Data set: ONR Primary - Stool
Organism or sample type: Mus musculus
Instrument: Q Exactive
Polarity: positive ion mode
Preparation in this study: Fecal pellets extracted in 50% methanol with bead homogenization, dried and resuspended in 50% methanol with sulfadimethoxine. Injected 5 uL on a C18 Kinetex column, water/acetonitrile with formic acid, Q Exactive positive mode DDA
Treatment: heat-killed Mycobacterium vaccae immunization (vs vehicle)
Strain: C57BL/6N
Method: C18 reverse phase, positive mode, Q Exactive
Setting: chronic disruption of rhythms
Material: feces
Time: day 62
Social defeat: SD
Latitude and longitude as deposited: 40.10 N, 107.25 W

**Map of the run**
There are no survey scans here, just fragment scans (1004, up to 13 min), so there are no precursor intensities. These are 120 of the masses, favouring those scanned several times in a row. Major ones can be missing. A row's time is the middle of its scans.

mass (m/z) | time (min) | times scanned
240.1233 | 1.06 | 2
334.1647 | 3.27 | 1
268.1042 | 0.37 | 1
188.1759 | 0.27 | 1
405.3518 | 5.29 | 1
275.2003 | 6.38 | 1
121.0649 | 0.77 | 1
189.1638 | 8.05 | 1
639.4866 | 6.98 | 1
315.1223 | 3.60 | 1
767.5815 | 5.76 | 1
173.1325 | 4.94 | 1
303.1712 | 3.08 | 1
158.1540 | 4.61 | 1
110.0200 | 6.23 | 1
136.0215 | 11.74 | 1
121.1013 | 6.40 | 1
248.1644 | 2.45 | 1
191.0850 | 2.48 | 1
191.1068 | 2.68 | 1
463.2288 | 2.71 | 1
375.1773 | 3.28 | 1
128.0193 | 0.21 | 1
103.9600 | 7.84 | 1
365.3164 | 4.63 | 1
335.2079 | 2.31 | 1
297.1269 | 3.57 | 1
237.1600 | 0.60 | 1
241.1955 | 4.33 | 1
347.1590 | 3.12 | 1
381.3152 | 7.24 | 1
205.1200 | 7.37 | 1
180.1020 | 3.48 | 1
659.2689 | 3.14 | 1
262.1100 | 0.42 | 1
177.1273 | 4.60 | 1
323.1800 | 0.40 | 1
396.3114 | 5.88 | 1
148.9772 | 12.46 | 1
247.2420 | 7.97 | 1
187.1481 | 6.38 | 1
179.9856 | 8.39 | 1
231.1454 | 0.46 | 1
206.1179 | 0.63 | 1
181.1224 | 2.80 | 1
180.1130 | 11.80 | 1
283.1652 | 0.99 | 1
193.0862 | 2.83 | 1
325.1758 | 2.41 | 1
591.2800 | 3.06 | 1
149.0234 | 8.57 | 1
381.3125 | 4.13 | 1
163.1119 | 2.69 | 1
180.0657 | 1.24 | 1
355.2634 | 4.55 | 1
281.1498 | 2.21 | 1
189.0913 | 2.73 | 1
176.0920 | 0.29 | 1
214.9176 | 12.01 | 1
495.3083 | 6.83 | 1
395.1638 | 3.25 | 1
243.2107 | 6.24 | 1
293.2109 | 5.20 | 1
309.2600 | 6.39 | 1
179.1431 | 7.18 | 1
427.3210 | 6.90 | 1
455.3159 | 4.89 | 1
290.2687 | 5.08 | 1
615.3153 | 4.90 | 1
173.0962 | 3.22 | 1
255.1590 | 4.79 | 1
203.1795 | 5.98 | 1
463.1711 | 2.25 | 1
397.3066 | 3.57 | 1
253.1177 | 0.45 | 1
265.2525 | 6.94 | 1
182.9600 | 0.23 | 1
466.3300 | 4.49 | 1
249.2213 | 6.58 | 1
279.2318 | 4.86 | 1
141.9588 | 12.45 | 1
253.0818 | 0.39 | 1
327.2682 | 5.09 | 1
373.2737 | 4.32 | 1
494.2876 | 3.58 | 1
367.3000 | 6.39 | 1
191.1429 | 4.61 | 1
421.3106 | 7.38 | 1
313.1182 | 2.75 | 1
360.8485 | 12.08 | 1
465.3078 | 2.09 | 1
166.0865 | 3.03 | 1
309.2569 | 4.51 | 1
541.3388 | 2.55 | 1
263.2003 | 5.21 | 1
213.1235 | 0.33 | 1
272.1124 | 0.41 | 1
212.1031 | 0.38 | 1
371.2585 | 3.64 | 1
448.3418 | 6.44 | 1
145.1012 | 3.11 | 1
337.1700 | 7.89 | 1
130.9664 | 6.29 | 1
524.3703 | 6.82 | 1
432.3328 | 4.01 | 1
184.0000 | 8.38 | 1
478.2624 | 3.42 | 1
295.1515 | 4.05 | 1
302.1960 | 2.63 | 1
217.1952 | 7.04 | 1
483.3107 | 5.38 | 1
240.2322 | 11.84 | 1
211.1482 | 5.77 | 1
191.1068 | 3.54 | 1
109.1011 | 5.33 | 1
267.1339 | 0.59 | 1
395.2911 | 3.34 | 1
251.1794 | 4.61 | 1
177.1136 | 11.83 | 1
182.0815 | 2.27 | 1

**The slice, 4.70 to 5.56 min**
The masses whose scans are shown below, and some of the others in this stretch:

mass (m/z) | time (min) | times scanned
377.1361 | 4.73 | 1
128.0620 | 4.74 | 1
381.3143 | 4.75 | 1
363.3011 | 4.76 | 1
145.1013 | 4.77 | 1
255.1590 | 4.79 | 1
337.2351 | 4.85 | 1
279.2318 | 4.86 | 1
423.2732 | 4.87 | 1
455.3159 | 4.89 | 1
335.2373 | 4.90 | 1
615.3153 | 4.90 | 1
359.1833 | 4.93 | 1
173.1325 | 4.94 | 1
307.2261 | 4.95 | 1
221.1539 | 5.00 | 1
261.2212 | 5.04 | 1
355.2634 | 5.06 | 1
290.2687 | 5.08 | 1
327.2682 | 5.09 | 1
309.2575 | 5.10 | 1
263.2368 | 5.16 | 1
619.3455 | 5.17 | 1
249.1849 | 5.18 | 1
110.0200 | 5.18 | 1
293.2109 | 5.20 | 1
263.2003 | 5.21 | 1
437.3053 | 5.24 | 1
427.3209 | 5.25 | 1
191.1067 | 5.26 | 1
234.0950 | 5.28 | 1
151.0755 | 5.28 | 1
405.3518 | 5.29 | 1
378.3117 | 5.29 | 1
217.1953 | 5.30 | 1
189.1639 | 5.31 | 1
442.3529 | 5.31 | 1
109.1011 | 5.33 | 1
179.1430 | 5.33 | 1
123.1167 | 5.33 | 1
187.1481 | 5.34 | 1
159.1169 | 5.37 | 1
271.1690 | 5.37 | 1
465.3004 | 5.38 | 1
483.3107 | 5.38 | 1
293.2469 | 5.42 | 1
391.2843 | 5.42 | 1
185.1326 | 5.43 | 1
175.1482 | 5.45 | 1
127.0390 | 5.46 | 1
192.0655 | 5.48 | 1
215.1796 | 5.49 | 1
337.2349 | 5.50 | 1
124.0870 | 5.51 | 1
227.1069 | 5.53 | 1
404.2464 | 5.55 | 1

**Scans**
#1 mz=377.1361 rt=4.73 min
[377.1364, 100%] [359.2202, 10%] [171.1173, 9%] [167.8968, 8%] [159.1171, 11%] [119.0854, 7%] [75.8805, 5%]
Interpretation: Composition C21H22NaO5+; not identified further. This scan alone may not settle the call.
Fragment ions:
119.0854 C9H11+
159.1171 C12H15+
171.1173 C13H15+
377.1364 precursor
Candidates for C21H22O5 [M+Na]+, with the chance of each:
isoxanthohumol, COc1cc(O)c(CC=C(C)C)c2c1C(=O)CC(c1ccc(O)cc1)O2 (0.24)
6-Methyl-8-prenylnaringenin, CC(C)=CCc1c(O)c(C)c(O)c2c1OC(c1ccc(O)cc1)CC2=O (0.04)
something else (0.72)

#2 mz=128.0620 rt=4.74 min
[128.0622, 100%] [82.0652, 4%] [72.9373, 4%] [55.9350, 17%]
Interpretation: Reads as inorganic or metal-containing ion. This scan alone may not settle the call.

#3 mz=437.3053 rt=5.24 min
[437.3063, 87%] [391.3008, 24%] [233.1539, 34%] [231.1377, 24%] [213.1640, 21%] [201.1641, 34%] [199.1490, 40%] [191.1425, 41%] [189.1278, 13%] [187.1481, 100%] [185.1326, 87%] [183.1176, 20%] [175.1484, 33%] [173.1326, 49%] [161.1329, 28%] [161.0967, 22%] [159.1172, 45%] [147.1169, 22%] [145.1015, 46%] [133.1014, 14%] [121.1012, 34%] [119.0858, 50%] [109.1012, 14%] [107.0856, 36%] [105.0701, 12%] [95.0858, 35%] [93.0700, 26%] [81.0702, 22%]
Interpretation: Composition C29H41O3+; not identified further.
Fragment ions:
81.0702 C6H9+
93.0700 C7H9+
95.0858 C7H11+
105.0701 C8H9+
107.0856 C8H11+
109.1012 C8H13+
119.0858 C9H11+
121.1012 C9H13+
133.1014 C10H13+
145.1015 C11H13+
147.1169 C11H15+
159.1172 C12H15+
161.0967 C11H13O+
161.1329 C12H17+
173.1326 C13H17+
175.1484 C13H19+
183.1176 C14H15+
185.1326 C14H17+
187.1481 C14H19+
189.1278 C13H17O+
191.1425 C13H19O+
199.1490 C15H19+
201.1641 C15H21+
213.1640 C16H21+
231.1377 C15H19O2+
233.1539 C15H21O2+
391.3008 C28H39O+ (loss of CH2O2)
437.3063 precursor

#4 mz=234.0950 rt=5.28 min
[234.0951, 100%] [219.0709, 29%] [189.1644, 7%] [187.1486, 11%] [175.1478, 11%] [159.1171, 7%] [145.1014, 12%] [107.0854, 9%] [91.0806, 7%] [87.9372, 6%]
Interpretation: Small ions: 159.1171 C12H15+, 145.1014 C11H13+, 107.0854 C8H11+.

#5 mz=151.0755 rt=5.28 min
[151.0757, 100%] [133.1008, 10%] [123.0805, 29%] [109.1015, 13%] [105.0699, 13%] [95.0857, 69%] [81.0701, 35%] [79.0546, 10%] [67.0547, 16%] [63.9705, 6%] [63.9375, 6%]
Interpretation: Composition C9H11O2+; not identified further.
Fragment ions:
67.0547 C5H7+ (loss of C4H4O2)
79.0546 C6H7+ (loss of C3H4O2)
81.0701 C6H9+ (loss of C3H2O2)
95.0857 C7H11+ (loss of C2O2)
105.0699 C8H9+ (loss of CH2O2)
123.0805 C8H11O+ (loss of CO)
151.0757 precursor

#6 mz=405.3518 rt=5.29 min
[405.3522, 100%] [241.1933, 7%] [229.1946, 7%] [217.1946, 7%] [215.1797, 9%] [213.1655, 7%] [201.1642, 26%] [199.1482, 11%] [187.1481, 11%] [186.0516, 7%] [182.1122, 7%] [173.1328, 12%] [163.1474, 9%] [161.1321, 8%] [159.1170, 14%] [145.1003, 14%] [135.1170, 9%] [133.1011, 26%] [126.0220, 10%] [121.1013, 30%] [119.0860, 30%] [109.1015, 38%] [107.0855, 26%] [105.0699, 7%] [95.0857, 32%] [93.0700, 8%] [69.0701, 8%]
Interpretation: Ion formula probably C30H45+.
Fragment ions:
69.0701 C5H9+
93.0700 C7H9+
95.0857 C7H11+
105.0699 C8H9+
107.0855 C8H11+
109.1015 C8H13+
119.0860 C9H11+
121.1013 C9H13+
133.1011 C10H13+
135.1170 C10H15+
159.1170 C12H15+
161.1321 C12H17+
163.1474 C12H19+
173.1328 C13H17+
187.1481 C14H19+
199.1482 C15H19+
201.1642 C15H21+
215.1797 C16H23+
217.1946 C16H25+
229.1946 C17H25+
405.3522 precursor

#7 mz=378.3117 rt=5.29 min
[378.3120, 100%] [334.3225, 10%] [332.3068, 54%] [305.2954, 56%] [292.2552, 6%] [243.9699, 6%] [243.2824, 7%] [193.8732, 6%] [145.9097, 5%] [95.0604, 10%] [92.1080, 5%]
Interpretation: Likely formula C22H39N3O2 ([M+H]+, ion C22H40N3O2+).
Fragment ions:
95.0604 C5H7N2+
305.2954 C20H37N2+ (loss of C2H3NO2)
332.3068 C21H38N3+ (loss of CH2O2)
334.3225 C21H40N3+ (loss of CO2)
378.3120 precursor
Candidates for C22H39N3O2 [M+H]+, with the chance of each:
CCCCCCCCCCCCCCCC1NC(C(=O)O)Cc2[nH]cnc21 (in silico) (0.19)
something else (0.81)

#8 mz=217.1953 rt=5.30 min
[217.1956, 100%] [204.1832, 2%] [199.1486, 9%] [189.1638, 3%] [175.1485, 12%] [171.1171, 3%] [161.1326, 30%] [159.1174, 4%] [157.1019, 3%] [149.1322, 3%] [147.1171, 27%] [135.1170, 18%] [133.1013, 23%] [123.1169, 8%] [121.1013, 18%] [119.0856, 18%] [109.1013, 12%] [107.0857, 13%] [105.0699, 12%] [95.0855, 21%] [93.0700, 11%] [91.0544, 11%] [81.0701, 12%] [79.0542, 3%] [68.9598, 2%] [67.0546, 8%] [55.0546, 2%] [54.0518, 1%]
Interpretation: Composition C16H25+; not identified further.
Fragment ions:
55.0546 C4H7+
67.0546 C5H7+
79.0542 C6H7+
81.0701 C6H9+
91.0544 C7H7+
93.0700 C7H9+
95.0855 C7H11+
105.0699 C8H9+
107.0857 C8H11+
109.1013 C8H13+
119.0856 C9H11+ (loss of C7H14)
121.1013 C9H13+ (loss of C7H12)
123.1169 C9H15+ (loss of C7H10)
133.1013 C10H13+ (loss of C6H12)
135.1170 C10H15+ (loss of C6H10)
147.1171 C11H15+ (loss of C5H10)
149.1322 C11H17+ (loss of C5H8)
159.1174 C12H15+ (loss of C4H10)
161.1326 C12H17+ (loss of C4H8)
175.1485 C13H19+ (loss of C3H6)
189.1638 C14H21+ (loss of C2H4)
217.1956 precursor

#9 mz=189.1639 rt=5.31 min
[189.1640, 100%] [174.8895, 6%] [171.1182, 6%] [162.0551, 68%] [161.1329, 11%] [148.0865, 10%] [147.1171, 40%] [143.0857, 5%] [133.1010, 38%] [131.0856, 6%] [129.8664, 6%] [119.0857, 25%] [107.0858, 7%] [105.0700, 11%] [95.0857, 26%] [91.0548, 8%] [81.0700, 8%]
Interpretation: Composition C14H21+; not identified further.
Fragment ions:
81.0700 C6H9+
91.0548 C7H7+ (loss of C7H14)
95.0857 C7H11+ (loss of C7H10)
105.0700 C8H9+ (loss of C6H12)
107.0858 C8H11+ (loss of C6H10)
119.0857 C9H11+ (loss of C5H10)
131.0856 C10H11+ (loss of C4H10)
133.1010 C10H13+ (loss of C4H8)
147.1171 C11H15+ (loss of C3H6)
161.1329 C12H17+ (loss of C2H4)
189.1640 precursor
Candidates for C14H22O [M+H-H2O]+, with the chance of each:
C=C(C)C1CCC2(C)CCC(O)C=C2C1 (0.06)
CC1(O)CCC2C=CCC3C(C21)C3(C)C (in silico) (0.03)
CC1=CC2(C=CC(C)O2)C(C(C)C)CC1 (0.03)
something else (0.88)

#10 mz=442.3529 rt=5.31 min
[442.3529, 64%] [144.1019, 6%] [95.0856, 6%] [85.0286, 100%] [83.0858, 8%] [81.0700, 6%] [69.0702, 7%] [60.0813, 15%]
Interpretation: CAR 18:1;O, C25H47NO5, [M+H]+; acylcarnitine by its class-specific fragments.
Fragment ions:
60.0813 C3H10N+
69.0702 C5H9+
81.0700 C6H9+
83.0858 C6H11+
85.0286 C4H5O2+
95.0856 C7H11+
144.1019 C7H14NO2+
442.3529 precursor

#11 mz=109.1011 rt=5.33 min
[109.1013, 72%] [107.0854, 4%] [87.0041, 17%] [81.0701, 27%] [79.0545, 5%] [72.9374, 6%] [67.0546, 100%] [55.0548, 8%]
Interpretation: Composition C8H13+; not identified further.
Fragment ions:
55.0548 C4H7+ (loss of C4H6)
67.0546 C5H7+ (loss of C3H6)
79.0545 C6H7+ (loss of C2H6)
81.0701 C6H9+ (loss of C2H4)
109.1013 precursor

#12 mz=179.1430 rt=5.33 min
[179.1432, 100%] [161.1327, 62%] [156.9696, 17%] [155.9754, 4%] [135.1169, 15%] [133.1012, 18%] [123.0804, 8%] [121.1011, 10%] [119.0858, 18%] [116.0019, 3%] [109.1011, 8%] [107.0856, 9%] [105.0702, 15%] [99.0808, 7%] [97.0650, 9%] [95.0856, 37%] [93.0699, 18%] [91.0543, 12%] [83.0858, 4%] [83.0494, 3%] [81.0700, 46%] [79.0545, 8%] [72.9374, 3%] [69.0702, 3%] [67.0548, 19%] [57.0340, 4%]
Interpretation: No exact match. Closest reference: 12-Hydroxy lauric acid, O=C(O)CCCCCCCCCCCO ([M+H-2H2O]+ 181.1587), shifted by -2.0157 (-H2). That gives C12H19O+. The scaffold is a hypothesis.
Fragment ions:
57.0340 C3H5O+
67.0548 C5H7+
69.0702 C5H9+
79.0545 C6H7+
81.0700 C6H9+ (loss of C6H10O)
83.0494 C5H7O+ (loss of C7H12)
83.0858 C6H11+ (loss of C6H8O)
91.0543 C7H7+ (loss of C5H12O)
93.0699 C7H9+ (loss of C5H10O)
95.0856 C7H11+ (loss of C5H8O)
97.0650 C6H9O+ (loss of C6H10)
99.0808 C6H11O+ (loss of C6H8)
105.0702 C8H9+ (loss of C4H10O)
107.0856 C8H11+ (loss of C4H8O)
109.1011 C8H13+ (loss of C4H6O)
119.0858 C9H11+ (loss of C3H8O)
121.1011 C9H13+ (loss of C3H6O)
123.0804 C8H11O+ (loss of C4H8)
133.1012 C10H13+ (loss of C2H6O)
135.1169 C10H15+ (loss of C2H4O)
161.1327 C12H17+ (loss of H2O)
179.1432 precursor

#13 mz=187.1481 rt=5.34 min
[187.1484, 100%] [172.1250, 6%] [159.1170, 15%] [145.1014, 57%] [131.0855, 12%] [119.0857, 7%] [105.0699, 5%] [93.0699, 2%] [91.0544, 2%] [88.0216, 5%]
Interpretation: Composition C14H19+; not identified further.
Fragment ions:
91.0544 C7H7+ (loss of C7H12)
93.0699 C7H9+ (loss of C7H10)
105.0699 C8H9+ (loss of C6H10)
119.0857 C9H11+ (loss of C5H8)
131.0855 C10H11+ (loss of C4H8)
145.1014 C11H13+ (loss of C3H6)
159.1170 C12H15+ (loss of C2H4)
187.1484 precursor

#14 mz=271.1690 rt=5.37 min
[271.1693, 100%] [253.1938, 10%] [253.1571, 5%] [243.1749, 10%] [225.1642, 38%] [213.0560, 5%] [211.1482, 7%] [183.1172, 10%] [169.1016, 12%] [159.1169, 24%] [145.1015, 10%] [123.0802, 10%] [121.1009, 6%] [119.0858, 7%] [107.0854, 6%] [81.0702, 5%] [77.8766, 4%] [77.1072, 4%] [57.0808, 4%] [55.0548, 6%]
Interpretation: Composition C18H23O2+; not identified further.
Fragment ions:
55.0548 C4H7+
81.0702 C6H9+
107.0854 C8H11+
119.0858 C9H11+
121.1009 C9H13+
123.0802 C8H11O+
145.1015 C11H13+
159.1169 C12H15+
169.1016 C13H13+
183.1172 C14H15+ (loss of C4H8O2)
211.1482 C16H19+ (loss of C2H4O2)
225.1642 C17H21+ (loss of CH2O2)
243.1749 C17H23O+ (loss of CO)
271.1693 precursor

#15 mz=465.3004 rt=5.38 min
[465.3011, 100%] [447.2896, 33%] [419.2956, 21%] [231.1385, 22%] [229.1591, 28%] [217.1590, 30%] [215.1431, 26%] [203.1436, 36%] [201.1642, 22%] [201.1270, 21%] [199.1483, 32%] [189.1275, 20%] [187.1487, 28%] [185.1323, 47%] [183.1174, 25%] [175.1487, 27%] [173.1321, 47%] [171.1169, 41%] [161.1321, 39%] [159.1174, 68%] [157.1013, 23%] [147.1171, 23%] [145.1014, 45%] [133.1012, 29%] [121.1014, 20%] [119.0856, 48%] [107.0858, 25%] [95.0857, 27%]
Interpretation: Composition C30H41O4+; not identified further.
Fragment ions:
95.0857 C7H11+
107.0858 C8H11+
119.0856 C9H11+
121.1014 C9H13+
133.1012 C10H13+
145.1014 C11H13+
147.1171 C11H15+
157.1013 C12H13+
159.1174 C12H15+
161.1321 C12H17+
171.1169 C13H15+
173.1321 C13H17+
175.1487 C13H19+
183.1174 C14H15+
185.1323 C14H17+
187.1487 C14H19+
189.1275 C13H17O+
199.1483 C15H19+
201.1270 C14H17O+
201.1642 C15H21+
203.1436 C14H19O+
215.1431 C15H19O+
217.1590 C15H21O+
229.1591 C16H21O+
231.1385 C15H19O2+
419.2956 C29H39O2+ (loss of CH2O2)
447.2896 C30H39O3+ (loss of H2O)
465.3011 precursor

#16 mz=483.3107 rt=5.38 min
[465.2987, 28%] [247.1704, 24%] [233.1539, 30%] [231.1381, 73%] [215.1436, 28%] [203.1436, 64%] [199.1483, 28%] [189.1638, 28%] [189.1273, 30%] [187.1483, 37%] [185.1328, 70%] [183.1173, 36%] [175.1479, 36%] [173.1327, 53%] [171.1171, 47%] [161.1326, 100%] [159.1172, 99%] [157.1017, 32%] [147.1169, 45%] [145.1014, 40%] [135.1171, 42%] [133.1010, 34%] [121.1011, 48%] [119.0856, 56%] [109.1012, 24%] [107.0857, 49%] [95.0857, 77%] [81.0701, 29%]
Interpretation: Composition C30H43O5+; not identified further.
Fragment ions:
81.0701 C6H9+
95.0857 C7H11+
107.0857 C8H11+
109.1012 C8H13+
119.0856 C9H11+
121.1011 C9H13+
133.1010 C10H13+
135.1171 C10H15+
145.1014 C11H13+
147.1169 C11H15+
157.1017 C12H13+
159.1172 C12H15+
161.1326 C12H17+
171.1171 C13H15+
173.1327 C13H17+
175.1479 C13H19+
183.1173 C14H15+
185.1328 C14H17+
187.1483 C14H19+
189.1273 C13H17O+
189.1638 C14H21+
199.1483 C15H19+
203.1436 C14H19O+
215.1436 C15H19O+
231.1381 C15H19O2+
233.1539 C15H21O2+
247.1704 C16H23O2+
465.2987 C30H41O4+ (loss of H2O)

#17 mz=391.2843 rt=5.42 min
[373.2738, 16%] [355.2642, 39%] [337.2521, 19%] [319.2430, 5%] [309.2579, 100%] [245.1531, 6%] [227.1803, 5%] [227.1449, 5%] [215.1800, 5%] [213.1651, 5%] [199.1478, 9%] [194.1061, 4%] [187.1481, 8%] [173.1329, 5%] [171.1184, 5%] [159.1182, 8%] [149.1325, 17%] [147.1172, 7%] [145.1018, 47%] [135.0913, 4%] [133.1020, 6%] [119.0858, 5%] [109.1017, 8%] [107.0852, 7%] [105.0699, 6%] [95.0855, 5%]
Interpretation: 12-Ketolithocholic acid, C24H38O4, [M+H]+, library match (level 2). SMILES C1CC2(C)C(CCC3C2CC(=O)C2(C)C(C(C)CCC(=O)O)CCC32)CC1O.
Fragment ions:
95.0855 C7H11+
105.0699 C8H9+
107.0852 C8H11+
109.1017 C8H13+
119.0858 C9H11+
133.1020 C10H13+
145.1018 C11H13+
147.1172 C11H15+
149.1325 C11H17+
173.1329 C13H17+
187.1481 C14H19+
199.1478 C15H19+
215.1800 C16H23+
227.1803 C17H23+
245.1531 C16H21O2+
309.2579 C23H33+
319.2430 C24H31+
337.2521 C24H33O+ (loss of 3 H2O)
355.2642 C24H35O2+ (loss of 2 H2O)
373.2738 C24H37O3+ (loss of H2O)

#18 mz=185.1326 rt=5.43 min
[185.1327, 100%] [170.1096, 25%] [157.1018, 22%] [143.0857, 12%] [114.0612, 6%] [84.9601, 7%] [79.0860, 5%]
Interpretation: Ion formula probably C14H17+.
Fragment ions:
143.0857 C11H11+ (loss of C3H6)
157.1018 C12H13+ (loss of C2H4)
170.1096 C13H14+•
185.1327 precursor

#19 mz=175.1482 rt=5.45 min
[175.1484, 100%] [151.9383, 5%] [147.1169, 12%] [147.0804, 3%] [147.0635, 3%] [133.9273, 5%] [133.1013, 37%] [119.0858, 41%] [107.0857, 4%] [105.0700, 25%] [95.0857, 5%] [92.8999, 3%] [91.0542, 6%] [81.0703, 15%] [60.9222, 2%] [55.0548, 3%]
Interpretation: Composition C13H19+; not identified further.
Fragment ions:
55.0548 C4H7+
81.0703 C6H9+ (loss of C7H10)
91.0542 C7H7+ (loss of C6H12)
95.0857 C7H11+ (loss of C6H8)
105.0700 C8H9+ (loss of C5H10)
107.0857 C8H11+ (loss of C5H8)
119.0858 C9H11+ (loss of C4H8)
133.1013 C10H13+ (loss of C3H6)
147.1169 C11H15+ (loss of C2H4)
175.1484 precursor

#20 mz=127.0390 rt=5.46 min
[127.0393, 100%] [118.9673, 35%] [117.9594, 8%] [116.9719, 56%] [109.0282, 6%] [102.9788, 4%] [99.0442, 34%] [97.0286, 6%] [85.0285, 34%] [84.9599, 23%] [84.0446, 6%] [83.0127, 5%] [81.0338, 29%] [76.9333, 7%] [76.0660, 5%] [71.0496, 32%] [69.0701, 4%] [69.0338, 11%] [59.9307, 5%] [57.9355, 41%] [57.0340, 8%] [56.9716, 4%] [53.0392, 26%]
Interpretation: Composition C6H7O3+; not identified further.
Fragment ions:
53.0392 C4H5+ (loss of C2H2O3)
57.0340 C3H5O+ (loss of C3H2O2)
69.0338 C4H5O+ (loss of C2H2O2)
71.0496 C4H7O+ (loss of C2O2)
81.0338 C5H5O+ (loss of CH2O2)
83.0127 C4H3O2+ (loss of C2H4O)
85.0285 C4H5O2+ (loss of C2H2O)
97.0286 C5H5O2+ (loss of CH2O)
99.0442 C5H7O2+ (loss of CO)
109.0282 C6H5O2+ (loss of H2O)
127.0393 precursor

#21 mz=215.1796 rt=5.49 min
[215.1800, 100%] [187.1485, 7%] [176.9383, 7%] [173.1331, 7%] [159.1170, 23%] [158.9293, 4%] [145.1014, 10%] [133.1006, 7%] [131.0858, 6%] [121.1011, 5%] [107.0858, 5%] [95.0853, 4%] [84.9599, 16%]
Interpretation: Composition C16H23+; not identified further.
Fragment ions:
95.0853 C7H11+
107.0858 C8H11+
121.1011 C9H13+ (loss of C7H10)
131.0858 C10H11+ (loss of C6H12)
133.1006 C10H13+ (loss of C6H10)
145.1014 C11H13+ (loss of C5H10)
159.1170 C12H15+ (loss of C4H8)
173.1331 C13H17+ (loss of C3H6)
187.1485 C14H19+ (loss of C2H4)
215.1800 precursor

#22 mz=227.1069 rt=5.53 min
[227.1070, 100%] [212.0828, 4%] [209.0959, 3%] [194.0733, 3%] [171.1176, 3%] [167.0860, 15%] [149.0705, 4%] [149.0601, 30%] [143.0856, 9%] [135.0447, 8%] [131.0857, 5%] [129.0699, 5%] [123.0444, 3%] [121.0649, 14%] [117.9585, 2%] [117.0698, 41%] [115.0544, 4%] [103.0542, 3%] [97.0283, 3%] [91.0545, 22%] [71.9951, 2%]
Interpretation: Composition C15H15O2+; not identified further.
Fragment ions:
91.0545 C7H7+
97.0283 C5H5O2+
103.0542 C8H7+
115.0544 C9H7+
117.0698 C9H9+
121.0649 C8H9O+
123.0444 C7H7O2+
129.0699 C10H9+ (loss of C5H6O2)
131.0857 C10H11+ (loss of C5H4O2)
135.0447 C8H7O2+ (loss of C7H8)
143.0856 C11H11+ (loss of C4H4O2)
149.0601 C9H9O2+ (loss of C6H6)
167.0860 C13H11+ (loss of C2H4O2)
171.1176 C13H15+ (loss of C2O2)
209.0959 C15H13O+ (loss of H2O)
212.0828 C14H12O2+•
227.1070 precursor

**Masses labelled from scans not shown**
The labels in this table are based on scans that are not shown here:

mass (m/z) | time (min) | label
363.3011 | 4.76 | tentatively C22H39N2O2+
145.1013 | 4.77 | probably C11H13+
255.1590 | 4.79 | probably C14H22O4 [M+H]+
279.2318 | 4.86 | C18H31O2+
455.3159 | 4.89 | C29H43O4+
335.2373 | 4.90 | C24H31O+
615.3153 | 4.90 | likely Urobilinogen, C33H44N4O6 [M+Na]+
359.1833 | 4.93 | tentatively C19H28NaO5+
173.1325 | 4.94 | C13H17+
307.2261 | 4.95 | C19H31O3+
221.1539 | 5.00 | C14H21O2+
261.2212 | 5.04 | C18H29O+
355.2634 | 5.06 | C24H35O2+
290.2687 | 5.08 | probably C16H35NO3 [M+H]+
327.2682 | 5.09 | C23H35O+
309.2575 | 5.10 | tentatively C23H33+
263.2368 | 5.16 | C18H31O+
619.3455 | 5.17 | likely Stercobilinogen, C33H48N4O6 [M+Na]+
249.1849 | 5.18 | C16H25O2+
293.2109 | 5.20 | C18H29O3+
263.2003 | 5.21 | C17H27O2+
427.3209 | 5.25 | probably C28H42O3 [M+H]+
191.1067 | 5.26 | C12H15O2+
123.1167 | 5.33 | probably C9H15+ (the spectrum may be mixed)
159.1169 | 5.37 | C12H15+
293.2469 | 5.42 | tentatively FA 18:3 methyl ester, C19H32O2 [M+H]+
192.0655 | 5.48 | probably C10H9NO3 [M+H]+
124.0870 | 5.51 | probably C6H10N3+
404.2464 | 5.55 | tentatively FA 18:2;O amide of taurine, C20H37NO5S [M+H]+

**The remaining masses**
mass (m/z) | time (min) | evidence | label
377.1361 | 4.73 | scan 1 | probably C21H22NaO5+
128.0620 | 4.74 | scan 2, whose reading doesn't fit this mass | unlabelled
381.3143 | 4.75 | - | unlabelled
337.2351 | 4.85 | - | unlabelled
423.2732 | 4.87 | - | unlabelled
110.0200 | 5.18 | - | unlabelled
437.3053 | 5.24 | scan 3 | C29H41O3+
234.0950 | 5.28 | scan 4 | unlabelled
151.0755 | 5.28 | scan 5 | C9H11O2+
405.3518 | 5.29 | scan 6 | tentatively C30H45+
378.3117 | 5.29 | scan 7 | probably C22H39N3O2 [M+H]+
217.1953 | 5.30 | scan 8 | C16H25+
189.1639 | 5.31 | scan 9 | C14H21+
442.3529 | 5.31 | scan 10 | CAR 18:1;O, C25H47NO5 [M+H]+
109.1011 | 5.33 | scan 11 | C8H13+
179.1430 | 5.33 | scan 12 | C12H19O+
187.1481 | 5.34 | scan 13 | C14H19+
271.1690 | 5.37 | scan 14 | C18H23O2+
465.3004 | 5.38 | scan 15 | C30H41O4+
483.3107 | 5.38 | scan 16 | C30H43O5+
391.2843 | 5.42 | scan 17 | putatively 12-Ketolithocholic acid, C24H38O4 [M+H]+
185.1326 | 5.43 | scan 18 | tentatively C14H17+
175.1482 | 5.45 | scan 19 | C13H19+
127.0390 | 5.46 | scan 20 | C6H7O3+
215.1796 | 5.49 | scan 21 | C16H23+
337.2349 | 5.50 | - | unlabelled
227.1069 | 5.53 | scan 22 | C15H15O2+